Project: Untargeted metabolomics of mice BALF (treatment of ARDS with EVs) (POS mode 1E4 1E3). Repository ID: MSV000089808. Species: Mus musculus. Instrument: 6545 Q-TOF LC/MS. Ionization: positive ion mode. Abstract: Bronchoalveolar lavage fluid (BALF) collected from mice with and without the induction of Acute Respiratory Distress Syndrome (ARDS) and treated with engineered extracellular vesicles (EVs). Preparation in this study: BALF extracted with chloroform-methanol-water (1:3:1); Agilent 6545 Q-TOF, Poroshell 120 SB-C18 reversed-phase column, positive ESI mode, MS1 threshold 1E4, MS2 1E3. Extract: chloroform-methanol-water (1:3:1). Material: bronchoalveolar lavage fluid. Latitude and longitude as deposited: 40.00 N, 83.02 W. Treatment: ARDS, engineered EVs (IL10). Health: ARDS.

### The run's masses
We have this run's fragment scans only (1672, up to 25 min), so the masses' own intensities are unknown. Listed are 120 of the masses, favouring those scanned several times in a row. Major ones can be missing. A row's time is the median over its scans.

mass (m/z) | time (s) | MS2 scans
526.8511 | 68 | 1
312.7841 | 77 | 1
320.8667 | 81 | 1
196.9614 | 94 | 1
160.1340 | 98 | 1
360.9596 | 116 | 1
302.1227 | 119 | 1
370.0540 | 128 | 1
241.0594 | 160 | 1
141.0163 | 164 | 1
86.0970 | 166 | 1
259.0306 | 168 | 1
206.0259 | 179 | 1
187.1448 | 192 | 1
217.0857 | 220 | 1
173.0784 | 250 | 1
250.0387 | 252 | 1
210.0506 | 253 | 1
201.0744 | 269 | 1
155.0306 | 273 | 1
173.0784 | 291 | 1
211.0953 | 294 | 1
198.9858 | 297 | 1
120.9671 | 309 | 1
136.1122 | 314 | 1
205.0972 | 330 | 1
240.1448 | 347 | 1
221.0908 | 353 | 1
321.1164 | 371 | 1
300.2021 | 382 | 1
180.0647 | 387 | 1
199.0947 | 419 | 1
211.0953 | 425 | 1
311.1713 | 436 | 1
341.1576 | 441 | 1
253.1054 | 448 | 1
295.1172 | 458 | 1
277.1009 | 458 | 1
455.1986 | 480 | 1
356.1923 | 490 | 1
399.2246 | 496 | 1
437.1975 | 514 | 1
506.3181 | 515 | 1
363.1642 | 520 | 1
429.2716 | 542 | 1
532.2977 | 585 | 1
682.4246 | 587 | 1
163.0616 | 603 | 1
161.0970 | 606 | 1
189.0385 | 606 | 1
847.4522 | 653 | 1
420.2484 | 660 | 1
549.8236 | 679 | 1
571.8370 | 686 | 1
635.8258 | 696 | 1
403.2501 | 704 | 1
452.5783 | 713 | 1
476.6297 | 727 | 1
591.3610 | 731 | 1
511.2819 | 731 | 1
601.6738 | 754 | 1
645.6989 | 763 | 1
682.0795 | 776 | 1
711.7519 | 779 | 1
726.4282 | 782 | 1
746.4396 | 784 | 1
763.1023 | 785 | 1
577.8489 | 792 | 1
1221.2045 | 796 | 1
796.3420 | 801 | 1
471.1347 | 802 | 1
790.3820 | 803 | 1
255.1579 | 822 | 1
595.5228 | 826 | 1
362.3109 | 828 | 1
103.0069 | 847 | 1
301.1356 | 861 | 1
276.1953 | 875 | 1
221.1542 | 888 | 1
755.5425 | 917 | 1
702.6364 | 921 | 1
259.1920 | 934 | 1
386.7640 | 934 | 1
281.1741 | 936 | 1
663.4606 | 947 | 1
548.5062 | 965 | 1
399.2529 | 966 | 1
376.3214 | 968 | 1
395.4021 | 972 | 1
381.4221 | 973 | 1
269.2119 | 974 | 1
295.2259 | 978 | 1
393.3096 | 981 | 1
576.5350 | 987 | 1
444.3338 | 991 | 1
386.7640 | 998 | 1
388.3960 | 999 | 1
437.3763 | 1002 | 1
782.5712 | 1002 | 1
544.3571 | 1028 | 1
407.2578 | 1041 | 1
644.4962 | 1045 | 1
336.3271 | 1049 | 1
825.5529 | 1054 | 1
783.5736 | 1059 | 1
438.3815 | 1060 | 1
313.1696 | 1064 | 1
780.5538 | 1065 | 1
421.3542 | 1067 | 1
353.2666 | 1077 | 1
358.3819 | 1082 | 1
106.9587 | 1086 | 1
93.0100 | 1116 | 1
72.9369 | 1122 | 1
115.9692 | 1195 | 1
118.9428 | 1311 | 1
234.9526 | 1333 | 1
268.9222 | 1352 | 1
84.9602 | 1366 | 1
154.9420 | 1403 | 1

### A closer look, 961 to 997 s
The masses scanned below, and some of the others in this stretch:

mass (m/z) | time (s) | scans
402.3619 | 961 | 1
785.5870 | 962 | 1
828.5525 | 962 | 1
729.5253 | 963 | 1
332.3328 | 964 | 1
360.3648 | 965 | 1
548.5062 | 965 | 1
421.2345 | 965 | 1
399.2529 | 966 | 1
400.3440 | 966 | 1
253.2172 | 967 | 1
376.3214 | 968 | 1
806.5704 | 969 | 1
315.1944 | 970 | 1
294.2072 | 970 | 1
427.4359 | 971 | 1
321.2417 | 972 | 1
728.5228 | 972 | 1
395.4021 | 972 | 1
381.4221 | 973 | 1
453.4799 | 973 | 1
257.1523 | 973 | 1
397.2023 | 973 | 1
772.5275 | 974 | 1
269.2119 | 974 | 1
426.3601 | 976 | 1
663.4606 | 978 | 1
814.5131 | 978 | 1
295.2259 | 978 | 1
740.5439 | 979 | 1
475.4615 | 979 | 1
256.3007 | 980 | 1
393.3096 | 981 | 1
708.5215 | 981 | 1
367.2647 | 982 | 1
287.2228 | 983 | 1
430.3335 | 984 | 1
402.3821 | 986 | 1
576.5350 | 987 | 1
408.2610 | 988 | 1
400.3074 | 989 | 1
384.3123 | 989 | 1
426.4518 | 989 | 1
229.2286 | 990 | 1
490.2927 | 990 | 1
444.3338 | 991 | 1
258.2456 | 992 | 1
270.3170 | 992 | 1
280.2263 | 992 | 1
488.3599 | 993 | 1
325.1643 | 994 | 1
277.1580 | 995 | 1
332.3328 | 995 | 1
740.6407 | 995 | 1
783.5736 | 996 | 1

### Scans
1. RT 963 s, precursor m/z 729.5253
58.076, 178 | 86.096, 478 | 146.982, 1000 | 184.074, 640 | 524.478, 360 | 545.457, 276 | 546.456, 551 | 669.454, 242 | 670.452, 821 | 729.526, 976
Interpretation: A weak lead: PC 30:0, C38H76NO8P, [M+Na]+. The selected precursor is its M+1 isotope peak. Confidence 0.54.

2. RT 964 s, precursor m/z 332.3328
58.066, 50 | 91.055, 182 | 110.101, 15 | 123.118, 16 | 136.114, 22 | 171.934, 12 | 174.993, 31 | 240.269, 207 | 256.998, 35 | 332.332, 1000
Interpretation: [M]+ of C23H42N; probably Benzyl-dimethyl-tetradecylammonium, CCCCCCCCCCCCCC[N+](C)(C)Cc1ccccc1 or a near isomer. Confidence 0.83. Class: Benzene and substituted derivatives. A better scan would help confirm this.
Annotated peaks: m/z 332.332 C23H42N+ precursor; m/z 240.269 C16H34N+ (C7H8 lost); m/z 123.118 C9H15+; m/z 91.055 C7H7+; m/z 58.066 C3H8N+

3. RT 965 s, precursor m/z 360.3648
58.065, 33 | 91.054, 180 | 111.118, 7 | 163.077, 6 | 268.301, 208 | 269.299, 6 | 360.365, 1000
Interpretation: [M]+ of C25H46N: Cetalkonium, CCCCCCCCCCCCCCCC[N+](C)(C)Cc1ccccc1, or an isomer much like it. Confidence 0.96.
Annotated peaks: m/z 360.365 C25H46N+ precursor; m/z 268.301 C18H38N+ (C7H8 lost); m/z 91.054 C7H7+; m/z 58.065 C3H8N+

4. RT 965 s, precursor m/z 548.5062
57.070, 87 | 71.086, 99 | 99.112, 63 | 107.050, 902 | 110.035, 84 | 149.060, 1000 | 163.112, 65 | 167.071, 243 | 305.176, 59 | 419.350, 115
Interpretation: [M+NH4]+ of C35H62O3; a weak lead is Irganox 1076, CCCCCCCCCCCCCCCCCCOC(=O)CCc1cc(C(C)(C)C)c(O)c(C(C)(C)C)c1 or something close to it. Confidence 0.64.
Annotated peaks: m/z 419.350 C27H47O3+; m/z 167.071 C9H11O3+; m/z 163.112 C11H15O+; m/z 149.060 C9H9O2+; m/z 107.050 C7H7O+; m/z 71.086 C5H11+; m/z 57.070 C4H9+

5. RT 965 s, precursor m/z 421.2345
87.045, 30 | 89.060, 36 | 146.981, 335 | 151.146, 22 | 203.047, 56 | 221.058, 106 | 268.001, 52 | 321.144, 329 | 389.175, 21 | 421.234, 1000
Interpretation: Likely formula C18H39O7P ([M+Na]+, ion C18H39NaO7P+). Confidence 0.98.
Annotated peaks: m/z 421.234 C18H39NaO7P+ precursor; m/z 321.144 C12H27NaO6P+; m/z 146.981 C2H5NaO4P+; m/z 89.060 C4H9O2+; m/z 87.045 C4H7O2+
Structure candidates for C18H39O7P [M+Na]+, most likely first: Tri(butoxyethyl)phosphate, CCCCOCCOP(=O)(OCCOCCCC)OCCOCCCC 0.17; something else 0.83

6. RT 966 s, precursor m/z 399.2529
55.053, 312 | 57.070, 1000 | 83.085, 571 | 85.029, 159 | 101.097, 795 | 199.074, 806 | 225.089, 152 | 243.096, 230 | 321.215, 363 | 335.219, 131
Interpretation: Comes out with scan 5, and together they fit one molecule, C18H39O7P, as [M+Na]+ there and [M+H]+ here. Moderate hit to Tri(butoxyethyl)phosphate, CCCCOCCOP(=O)(OCCOCCCC)OCCOCCCC; C18H39O7P as [M+H]+. The formula is firmer than the structure.
Annotated peaks: m/z 225.089 C8H18O5P+; m/z 101.097 C6H13O+; m/z 83.085 C6H11+; m/z 57.070 C4H9+; m/z 55.053 C4H7+

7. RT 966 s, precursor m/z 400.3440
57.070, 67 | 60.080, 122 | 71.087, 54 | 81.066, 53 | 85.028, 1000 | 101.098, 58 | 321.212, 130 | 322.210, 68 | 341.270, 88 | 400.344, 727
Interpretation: CAR 16:0, C23H45NO4, [M+H]+; acylcarnitine by its class-specific fragments.
Annotated peaks: m/z 400.344 C23H46NO4+ precursor; m/z 341.270 C20H37O4+ (C3H9N lost); m/z 85.028 C4H5O2+; m/z 71.087 C5H11+; m/z 57.070 C4H9+

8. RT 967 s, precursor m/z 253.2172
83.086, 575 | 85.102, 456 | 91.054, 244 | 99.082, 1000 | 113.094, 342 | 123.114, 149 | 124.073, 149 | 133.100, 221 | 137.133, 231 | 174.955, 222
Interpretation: Likely formula C16H28O2 ([M+H]+, ion C16H29O2+). Confidence 0.74.
Annotated peaks: m/z 137.133 C10H17+; m/z 99.082 C6H11O+; m/z 91.054 C7H7+; m/z 85.102 C6H13+; m/z 83.086 C6H11+
Structure candidates for C16H28O2 [M+H]+, most likely first: CC1CCC2C(C1)OC1(CCCCC1)CC2(C)O 0.07; tetradeca-9,12-dienyl acetate, CC=CCC=CCCCCCCCCOC(C)=O 0.04; CC(=O)CCCCOC1CC2CCC1(C)C2(C)C 0.03; something else 0.86

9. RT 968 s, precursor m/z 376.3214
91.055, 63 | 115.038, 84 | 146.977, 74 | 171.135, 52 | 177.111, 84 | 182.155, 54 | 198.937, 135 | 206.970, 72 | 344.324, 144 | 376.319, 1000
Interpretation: Formula: undetermined. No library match.

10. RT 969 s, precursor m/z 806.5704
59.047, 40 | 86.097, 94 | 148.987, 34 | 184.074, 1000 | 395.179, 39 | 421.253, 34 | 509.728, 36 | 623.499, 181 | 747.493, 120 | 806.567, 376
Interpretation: Likely formula C46H80NO8P ([M+H]+, ion C46H81NO8P+). Confidence 0.83. Class: Glycerophospholipids. A better scan would help confirm this.
Annotated peaks: m/z 806.567 C46H81NO8P+ precursor; m/z 747.493 C43H72O8P+ (C3H9N lost); m/z 184.074 C5H15NO4P+; m/z 86.097 C5H12N+

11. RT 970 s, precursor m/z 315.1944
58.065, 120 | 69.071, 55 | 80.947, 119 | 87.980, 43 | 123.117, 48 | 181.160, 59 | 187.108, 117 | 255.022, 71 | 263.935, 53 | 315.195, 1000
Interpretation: Ion formula probably C20H27O3+. A better scan would help confirm this.

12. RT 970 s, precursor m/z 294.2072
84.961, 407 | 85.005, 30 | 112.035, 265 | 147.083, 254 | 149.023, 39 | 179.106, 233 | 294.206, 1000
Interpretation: Ion formula probably C17H28NO3+. A better scan would help confirm this.

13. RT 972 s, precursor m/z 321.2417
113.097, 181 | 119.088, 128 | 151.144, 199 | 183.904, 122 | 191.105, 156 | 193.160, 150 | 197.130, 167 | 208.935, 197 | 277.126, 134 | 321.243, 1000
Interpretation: Ion formula probably C18H34NaO3+. This ion alone may not settle the call.

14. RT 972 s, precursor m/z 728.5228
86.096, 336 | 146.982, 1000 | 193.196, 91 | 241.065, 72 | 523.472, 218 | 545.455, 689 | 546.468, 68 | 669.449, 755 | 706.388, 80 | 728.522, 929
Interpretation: Likely formula C38H76NO8P ([M+Na]+, ion C38H76NNaO8P+). Confidence 0.72.
Annotated peaks: m/z 728.522 C38H76NNaO8P+ precursor; m/z 669.449 C35H67NaO8P+ (C3H9N lost); m/z 193.196 C14H25+; m/z 146.982 C2H5NaO4P+; m/z 86.096 C5H12N+

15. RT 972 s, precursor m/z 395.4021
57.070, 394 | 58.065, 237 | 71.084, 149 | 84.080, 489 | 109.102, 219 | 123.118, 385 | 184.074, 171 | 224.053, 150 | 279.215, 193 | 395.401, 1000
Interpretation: Formula candidates: C25H51N2O+, score 0.86. The first would be C25H50N2O as [M+H]+. Assuming C25H51N2O+: assigned ions: 123.118 C9H15+, 109.102 C8H13+, 84.080 C5H10N+, 58.065 C3H8N+, 57.070 C4H9+. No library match.

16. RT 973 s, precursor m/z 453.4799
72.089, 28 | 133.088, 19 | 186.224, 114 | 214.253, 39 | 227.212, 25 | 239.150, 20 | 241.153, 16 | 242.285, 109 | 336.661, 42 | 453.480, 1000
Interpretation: Ion formula probably C29H61N2O+.

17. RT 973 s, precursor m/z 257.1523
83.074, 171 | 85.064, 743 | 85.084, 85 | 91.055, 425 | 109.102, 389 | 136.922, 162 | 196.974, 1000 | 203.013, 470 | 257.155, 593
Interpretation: Formula: undetermined. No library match.

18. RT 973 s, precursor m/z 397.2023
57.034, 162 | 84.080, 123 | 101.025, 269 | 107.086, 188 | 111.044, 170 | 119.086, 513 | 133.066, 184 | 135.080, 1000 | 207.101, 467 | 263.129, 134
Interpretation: Formula: undetermined. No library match.

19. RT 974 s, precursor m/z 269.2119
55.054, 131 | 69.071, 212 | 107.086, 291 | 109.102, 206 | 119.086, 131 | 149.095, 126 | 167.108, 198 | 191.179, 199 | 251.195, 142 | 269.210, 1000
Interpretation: Ion formula probably C16H29O3+. Confidence 0.81.
Annotated peaks: m/z 269.210 C16H29O3+ precursor; m/z 191.179 C14H23+ (C2H6O3 lost); m/z 167.108 C10H15O2+; m/z 119.086 C9H11+; m/z 109.102 C8H13+; m/z 107.086 C8H11+; m/z 69.071 C5H9+; m/z 55.054 C4H7+
Structure candidates for C16H28O3 [M+H]+, most likely first: COC(C)(C)CCCC(C)CC=CC(C)=CC(=O)O 0.13; CC1(C)CCCC2(C)C1CCC1(C)OC(O)C(O)C12 0.06; NP45, CC1(C)CCCC2(C)C1CCC(C)(O)C2CC(=O)O 0.06; something else 0.75

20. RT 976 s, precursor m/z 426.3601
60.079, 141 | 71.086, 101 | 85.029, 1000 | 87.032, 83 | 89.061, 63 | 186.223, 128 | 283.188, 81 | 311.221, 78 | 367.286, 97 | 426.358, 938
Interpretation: Lipid: CAR 18:1 (C25H47NO4, [M+H]+).
Annotated peaks: m/z 426.358 C25H48NO4+ precursor; m/z 367.286 C22H39O4+ (C3H9N lost); m/z 311.221 C18H31O4+; m/z 186.223 C12H28N+; m/z 85.029 C4H5O2+; m/z 71.086 C5H11+

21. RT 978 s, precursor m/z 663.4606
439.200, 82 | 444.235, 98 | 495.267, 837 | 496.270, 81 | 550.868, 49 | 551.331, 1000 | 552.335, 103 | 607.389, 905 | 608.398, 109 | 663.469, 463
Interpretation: [M+H]+ of C42H63O4P, probably Tris(2,4-di-tert-butylphenyl)phosphate, CC(C)(C)c1ccc(OP(=O)(Oc2ccc(C(C)(C)C)cc2C(C)(C)C)Oc2ccc(C(C)(C)C)cc2C(C)(C)C)c(C(C)(C)C)c1. Confidence 0.76.
Annotated peaks: m/z 608.398 C38H57O4P+•; m/z 607.389 C38H56O4P+ (C4H8 lost); m/z 551.331 C34H48O4P+; m/z 495.267 C30H40O4P+
Structure candidates for C42H63O4P [M+H]+, most likely first: Tris(2,4-di-tert-butylphenyl)phosphate, CC(C)(C)c1ccc(OP(=O)(Oc2ccc(C(C)(C)C)cc2C(C)(C)C)Oc2ccc(C(C)(C)C)cc2C(C)(C)C)c(C(C)(C)C)c1 0.76; tris(3,5-ditert-butylphenyl) phosphate, CC(C)(C)c1cc(OP(=O)(Oc2cc(C(C)(C)C)cc(C(C)(C)C)c2)Oc2cc(C(C)(C)C)cc(C(C)(C)C)c2)cc(C(C)(C)C)c1 0.04; something else 0.20

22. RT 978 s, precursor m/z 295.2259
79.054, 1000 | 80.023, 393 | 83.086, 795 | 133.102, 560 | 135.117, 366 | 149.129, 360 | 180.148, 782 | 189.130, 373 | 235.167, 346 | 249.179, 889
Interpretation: Formula: undetermined. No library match.

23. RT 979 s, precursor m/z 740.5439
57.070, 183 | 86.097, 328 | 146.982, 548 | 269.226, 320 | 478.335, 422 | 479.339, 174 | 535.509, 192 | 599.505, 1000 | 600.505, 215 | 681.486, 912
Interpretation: Ion formula probably C38H79NO10P+. This ion alone may not settle the call. Confidence 0.71.
Annotated peaks: m/z 535.509 C35H67O3+; m/z 269.226 C20H29+; m/z 57.070 C4H9+

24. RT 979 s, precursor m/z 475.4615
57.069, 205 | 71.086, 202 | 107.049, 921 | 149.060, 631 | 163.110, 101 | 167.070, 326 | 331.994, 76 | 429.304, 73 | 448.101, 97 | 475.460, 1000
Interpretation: Ion formula probably C29H60N2NaO+. This ion alone may not settle the call.

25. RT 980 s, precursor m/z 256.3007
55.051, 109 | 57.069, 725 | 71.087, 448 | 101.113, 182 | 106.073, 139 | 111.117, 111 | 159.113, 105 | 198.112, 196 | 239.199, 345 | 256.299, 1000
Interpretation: The ion is C17H38N+. Confidence 0.99.
Annotated peaks: m/z 256.299 C17H38N+ precursor; m/z 111.117 C8H15+; m/z 71.087 C5H11+; m/z 57.069 C4H9+

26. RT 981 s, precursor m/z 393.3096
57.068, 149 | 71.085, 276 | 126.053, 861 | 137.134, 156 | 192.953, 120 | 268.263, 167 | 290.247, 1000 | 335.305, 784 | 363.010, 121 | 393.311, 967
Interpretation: [M+Na]+ of C21H42N2O3; a weak lead is Myristamidopropyl betaine, CCCCCCCCCCCCCC(=O)NCCC[N+](C)(C)CC(=O)[O-] or something close to it. Confidence 0.69. Class: Carboxylic acids and derivatives.
Annotated peaks: m/z 393.311 C21H42N2NaO3+ precursor; m/z 268.263 C17H34NO+; m/z 126.053 C4H9NNaO2+; m/z 71.085 C5H11+

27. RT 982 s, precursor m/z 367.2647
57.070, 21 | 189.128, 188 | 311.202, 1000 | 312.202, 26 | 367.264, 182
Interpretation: Ion formula probably C25H35O2+. Confidence 0.79.
Annotated peaks: m/z 367.264 C25H35O2+ precursor; m/z 311.202 C21H27O2+ (C4H8 lost); m/z 189.128 C13H17O+

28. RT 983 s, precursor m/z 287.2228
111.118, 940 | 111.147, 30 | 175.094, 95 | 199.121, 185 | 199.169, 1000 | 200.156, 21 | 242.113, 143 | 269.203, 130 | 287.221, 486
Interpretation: Likely formula C16H30O4 ([M+H]+, ion C16H31O4+). Confidence 0.85.
Annotated peaks: m/z 287.221 C16H31O4+ precursor; m/z 199.169 C12H23O2+ (C4H8O2 lost); m/z 111.118 C8H15+
Structure candidates for C16H30O4 [M+H]+, most likely first: 2,2,4-Trimethyl-1,3-pentadienol diisobutyrate, CC(C)C(=O)OCC(C)(C)C(OC(=O)C(C)C)C(C)C 0.14; something else 0.86

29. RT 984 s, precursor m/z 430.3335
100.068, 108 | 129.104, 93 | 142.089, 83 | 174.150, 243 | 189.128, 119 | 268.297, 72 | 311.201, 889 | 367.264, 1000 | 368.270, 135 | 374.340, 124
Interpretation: The ion is C27H44NO3+. Confidence 0.91.
Annotated peaks: m/z 374.340 C25H44NO+ (C2O2 lost); m/z 367.264 C25H35O2+; m/z 189.128 C13H17O+; m/z 174.150 C9H20NO2+

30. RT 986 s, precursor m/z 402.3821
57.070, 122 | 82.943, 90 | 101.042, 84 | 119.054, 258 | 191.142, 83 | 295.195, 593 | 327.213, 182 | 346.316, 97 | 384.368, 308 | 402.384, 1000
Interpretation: Formula: undetermined. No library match.

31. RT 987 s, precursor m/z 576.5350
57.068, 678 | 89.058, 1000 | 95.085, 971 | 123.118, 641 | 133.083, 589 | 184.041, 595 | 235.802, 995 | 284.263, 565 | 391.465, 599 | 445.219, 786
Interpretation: Formula: undetermined. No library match.

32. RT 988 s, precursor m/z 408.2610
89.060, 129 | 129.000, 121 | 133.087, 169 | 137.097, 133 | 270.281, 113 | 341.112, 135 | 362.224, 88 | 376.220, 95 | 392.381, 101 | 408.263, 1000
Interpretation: Formula: undetermined. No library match.

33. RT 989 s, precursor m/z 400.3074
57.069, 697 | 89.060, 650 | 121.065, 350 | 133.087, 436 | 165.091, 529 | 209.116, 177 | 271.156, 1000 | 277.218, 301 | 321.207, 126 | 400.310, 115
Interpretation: The ion is C22H42NO5+. Confidence 1.00.
Annotated peaks: m/z 400.310 C22H42NO5+ precursor; m/z 271.156 C14H23O5+; m/z 165.091 C10H13O2+; m/z 121.065 C8H9O+; m/z 57.069 C4H9+

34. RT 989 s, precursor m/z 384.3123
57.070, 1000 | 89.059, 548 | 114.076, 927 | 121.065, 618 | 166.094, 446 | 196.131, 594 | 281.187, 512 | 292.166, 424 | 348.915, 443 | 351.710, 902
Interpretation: Ion formula probably C22H42NO4+. Some main peaks are unassigned, so the spectrum may be mixed.

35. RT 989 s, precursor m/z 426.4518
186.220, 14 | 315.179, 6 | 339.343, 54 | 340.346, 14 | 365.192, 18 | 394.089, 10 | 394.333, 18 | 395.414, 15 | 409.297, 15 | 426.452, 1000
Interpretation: Ion formula probably C27H57N2O+. The selected precursor is its M+1 isotope peak.

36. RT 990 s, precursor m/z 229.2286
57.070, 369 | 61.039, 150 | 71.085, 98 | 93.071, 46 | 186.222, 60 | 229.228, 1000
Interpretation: [M+H]+ of C13H28N2O; a weak lead is dodecylurea, CCCCCCCCCCCCNC(N)=O or something close to it. Confidence 0.50.
Annotated peaks: m/z 229.228 C13H29N2O+ precursor; m/z 186.222 C12H28N+ (HNCO lost); m/z 93.071 C7H9+; m/z 71.085 C5H11+; m/z 57.070 C4H9+

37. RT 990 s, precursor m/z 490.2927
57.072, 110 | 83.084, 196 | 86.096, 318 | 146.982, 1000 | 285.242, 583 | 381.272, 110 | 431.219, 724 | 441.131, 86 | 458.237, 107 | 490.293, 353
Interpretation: A weak lead: LPC 14:0, C22H46NO7P, [M+Na]+. Confidence 0.64.
Annotated peaks: m/z 490.293 C22H46NNaO7P+ precursor; m/z 431.219 C19H37NaO7P+ (C3H9N lost); m/z 285.242 C17H33O3+; m/z 146.982 C2H5NaO4P+; m/z 86.096 C5H12N+

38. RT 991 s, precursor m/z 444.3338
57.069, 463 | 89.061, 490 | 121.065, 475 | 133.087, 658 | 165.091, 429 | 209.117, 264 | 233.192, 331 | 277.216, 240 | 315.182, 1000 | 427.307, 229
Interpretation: [M+NH4]+ of C24H42O6, probably CC(C)(C)CC(C)(C)c1ccc(OCCOCCOCCOCCOCCO)cc1. Confidence 0.76.
Annotated peaks: m/z 427.307 C24H43O6+ (NH3 lost); m/z 315.182 C16H27O6+; m/z 233.192 C16H25O+; m/z 209.117 C12H17O3+; m/z 165.091 C10H13O2+; m/z 121.065 C8H9O+; m/z 57.069 C4H9+
Structure candidates for C24H42O6 [M+NH4]+, most likely first: CC(C)(C)CC(C)(C)c1ccc(OCCOCCOCCOCCOCCO)cc1 0.76; something else 0.24

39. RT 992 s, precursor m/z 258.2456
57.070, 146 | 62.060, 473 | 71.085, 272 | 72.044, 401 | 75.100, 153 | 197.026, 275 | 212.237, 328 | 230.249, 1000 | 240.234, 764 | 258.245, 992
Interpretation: Likely formula C15H31NO2 ([M+H]+, ion C15H32NO2+). Confidence 0.89.
Annotated peaks: m/z 258.245 C15H32NO2+ precursor; m/z 240.234 C15H30NO+ (H2O lost); m/z 230.249 C14H32NO+ (CO lost); m/z 212.237 C14H30N+ (CH2O2 lost); m/z 72.044 C3H6NO+; m/z 71.085 C5H11+; m/z 62.060 C2H8NO+; m/z 57.070 C4H9+
Structure candidates for C15H31NO2 [M+H]+, most likely first: CCCCCCCCCCCCN(C=O)CCO (in silico) 0.20; something else 0.80

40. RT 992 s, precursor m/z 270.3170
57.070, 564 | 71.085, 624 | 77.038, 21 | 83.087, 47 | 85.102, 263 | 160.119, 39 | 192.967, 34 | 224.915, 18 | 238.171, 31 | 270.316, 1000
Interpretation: The ion is C18H40N+. Confidence 1.00. Class: Organonitrogen compounds.
Annotated peaks: m/z 270.316 C18H40N+ precursor; m/z 85.102 C6H13+; m/z 71.085 C5H11+; m/z 57.070 C4H9+

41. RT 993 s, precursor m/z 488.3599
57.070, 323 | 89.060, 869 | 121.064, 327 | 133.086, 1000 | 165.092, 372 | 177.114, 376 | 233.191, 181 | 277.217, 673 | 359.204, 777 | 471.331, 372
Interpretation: [M+NH4]+ of C26H46O7, probably CC(C)(C)CC(C)(C)c1ccc(OCCOCCOCCOCCOCCOCCO)cc1. Confidence 0.77.
Annotated peaks: m/z 471.331 C26H47O7+ (NH3 lost); m/z 233.191 C16H25O+; m/z 165.092 C10H13O2+; m/z 121.064 C8H9O+; m/z 57.070 C4H9+
Structure candidates for C26H46O7 [M+NH4]+, most likely first: CC(C)(C)CC(C)(C)c1ccc(OCCOCCOCCOCCOCCOCCO)cc1 0.77; something else 0.23

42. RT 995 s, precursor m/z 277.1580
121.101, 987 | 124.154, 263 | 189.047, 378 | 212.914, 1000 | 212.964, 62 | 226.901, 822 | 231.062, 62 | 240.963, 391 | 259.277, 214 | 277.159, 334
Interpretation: Ion formula probably C18H22NaO+. This ion alone may not settle the call. Some main peaks are unassigned, so the spectrum may be mixed.

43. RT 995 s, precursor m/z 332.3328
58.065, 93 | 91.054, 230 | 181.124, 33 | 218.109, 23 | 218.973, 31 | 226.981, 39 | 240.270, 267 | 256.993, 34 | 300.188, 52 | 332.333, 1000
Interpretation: [M]+ of C23H42N: Benzyl-dimethyl-tetradecylammonium, CCCCCCCCCCCCCC[N+](C)(C)Cc1ccccc1, or an isomer much like it. Confidence 0.90. Class: Benzene and substituted derivatives. A better scan would help confirm this.
Annotated peaks: m/z 332.333 C23H42N+ precursor; m/z 240.270 C16H34N+ (C7H8 lost); m/z 91.054 C7H7+; m/z 58.065 C3H8N+
Structure candidates for C23H42N [M]+, most likely first: Benzyl-dimethyl-tetradecylammonium, CCCCCCCCCCCCCC[N+](C)(C)Cc1ccccc1 0.42; something else 0.58

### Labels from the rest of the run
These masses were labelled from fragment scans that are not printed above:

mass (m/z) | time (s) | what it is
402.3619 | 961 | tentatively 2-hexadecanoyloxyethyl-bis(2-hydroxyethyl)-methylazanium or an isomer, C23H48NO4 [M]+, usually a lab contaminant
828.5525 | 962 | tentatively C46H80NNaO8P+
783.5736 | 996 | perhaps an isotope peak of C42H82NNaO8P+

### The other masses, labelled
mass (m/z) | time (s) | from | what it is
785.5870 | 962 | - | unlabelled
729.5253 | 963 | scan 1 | perhaps an isotope peak of C38H76NNaO8P+
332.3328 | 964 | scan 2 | likely Benzyl-dimethyl-tetradecylammonium or an isomer, C23H42N [M]+, usually a lab contaminant
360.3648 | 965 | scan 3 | Cetalkonium or an isomer, C25H46N [M]+, usually a lab contaminant
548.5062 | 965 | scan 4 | tentatively Irganox 1076 or an isomer, C35H62O3 [M+NH4]+, usually a lab contaminant
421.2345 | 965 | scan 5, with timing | probably [M+Na]+ of the molecule that gives 399.2529 (tentatively Tri(butoxyethyl)phosphate or an isomer), usually a lab contaminant
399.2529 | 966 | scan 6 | tentatively Tri(butoxyethyl)phosphate or an isomer, C18H39O7P [M+H]+, usually a lab contaminant
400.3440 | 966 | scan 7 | CAR 16:0, C23H45NO4 [M+H]+
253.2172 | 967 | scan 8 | probably C16H28O2 [M+H]+
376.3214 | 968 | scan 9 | unlabelled
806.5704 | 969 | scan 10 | probably C46H80NO8P [M+H]+
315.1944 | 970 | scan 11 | tentatively C20H27O3+
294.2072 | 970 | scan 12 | tentatively C17H28NO3+
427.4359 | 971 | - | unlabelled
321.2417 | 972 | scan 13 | tentatively C18H34NaO3+
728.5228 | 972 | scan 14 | probably C38H76NO8P [M+Na]+
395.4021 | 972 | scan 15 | unlabelled
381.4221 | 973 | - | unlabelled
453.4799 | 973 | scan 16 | tentatively C29H61N2O+
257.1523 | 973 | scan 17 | unlabelled
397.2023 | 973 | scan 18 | unlabelled
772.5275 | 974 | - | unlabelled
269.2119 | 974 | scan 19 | tentatively C16H29O3+
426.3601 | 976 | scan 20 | CAR 18:1, C25H47NO4 [M+H]+
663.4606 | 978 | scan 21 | likely Tris(2,4-di-tert-butylphenyl)phosphate, C42H63O4P [M+H]+, usually a lab contaminant
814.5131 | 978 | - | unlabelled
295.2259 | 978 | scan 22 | unlabelled
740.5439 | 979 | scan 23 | tentatively C38H79NO10P+
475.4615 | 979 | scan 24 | tentatively C29H60N2NaO+
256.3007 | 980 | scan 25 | C17H38N+
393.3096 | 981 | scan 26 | tentatively Myristamidopropyl betaine or an isomer, C21H42N2O3 [M+Na]+, usually a lab contaminant
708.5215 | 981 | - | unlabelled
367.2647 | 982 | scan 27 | tentatively C25H35O2+
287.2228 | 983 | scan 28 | probably C16H30O4 [M+H]+
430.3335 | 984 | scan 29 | C27H44NO3+
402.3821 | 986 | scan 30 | unlabelled
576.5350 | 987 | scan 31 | unlabelled
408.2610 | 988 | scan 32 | unlabelled
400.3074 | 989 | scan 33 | C22H42NO5+
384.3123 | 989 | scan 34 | tentatively C22H42NO4+ (the spectrum may be mixed)
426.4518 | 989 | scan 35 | perhaps an isotope peak of C27H57N2O+
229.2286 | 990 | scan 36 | tentatively dodecylurea or an isomer, C13H28N2O [M+H]+, usually a lab contaminant
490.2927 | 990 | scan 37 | tentatively LPC 14:0, C22H46NO7P [M+Na]+
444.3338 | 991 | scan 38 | likely CC(C)(C)CC(C)(C)c1ccc(OCCOCCOCCOCCOCCO)cc1, C24H42O6 [M+NH4]+, usually a lab contaminant
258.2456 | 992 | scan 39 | probably C15H31NO2 [M+H]+
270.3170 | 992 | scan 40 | C18H40N+
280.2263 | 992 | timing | probably [M+Na]+ of the molecule that gives 258.2456 (C15H31NO2)
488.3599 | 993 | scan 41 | likely CC(C)(C)CC(C)(C)c1ccc(OCCOCCOCCOCCOCCOCCO)cc1, C26H46O7 [M+NH4]+, usually a lab contaminant
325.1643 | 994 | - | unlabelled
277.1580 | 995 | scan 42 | tentatively C18H22NaO+ (the spectrum may be mixed)
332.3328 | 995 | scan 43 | likely Benzyl-dimethyl-tetradecylammonium or an isomer, C23H42N [M]+, usually a lab contaminant
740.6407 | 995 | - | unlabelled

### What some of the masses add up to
- At 966 s, 2 masses probably come from one molecule, tentatively Tri(butoxyethyl)phosphate or an isomer (C18H39O7P), usually a lab contaminant: 399.2529 [M+H]+ and 421.2345 [M+Na]+.
- At 992 s, 2 masses probably come from one molecule, C15H31NO2: 258.2456 [M+H]+ and 280.2263 [M+Na]+.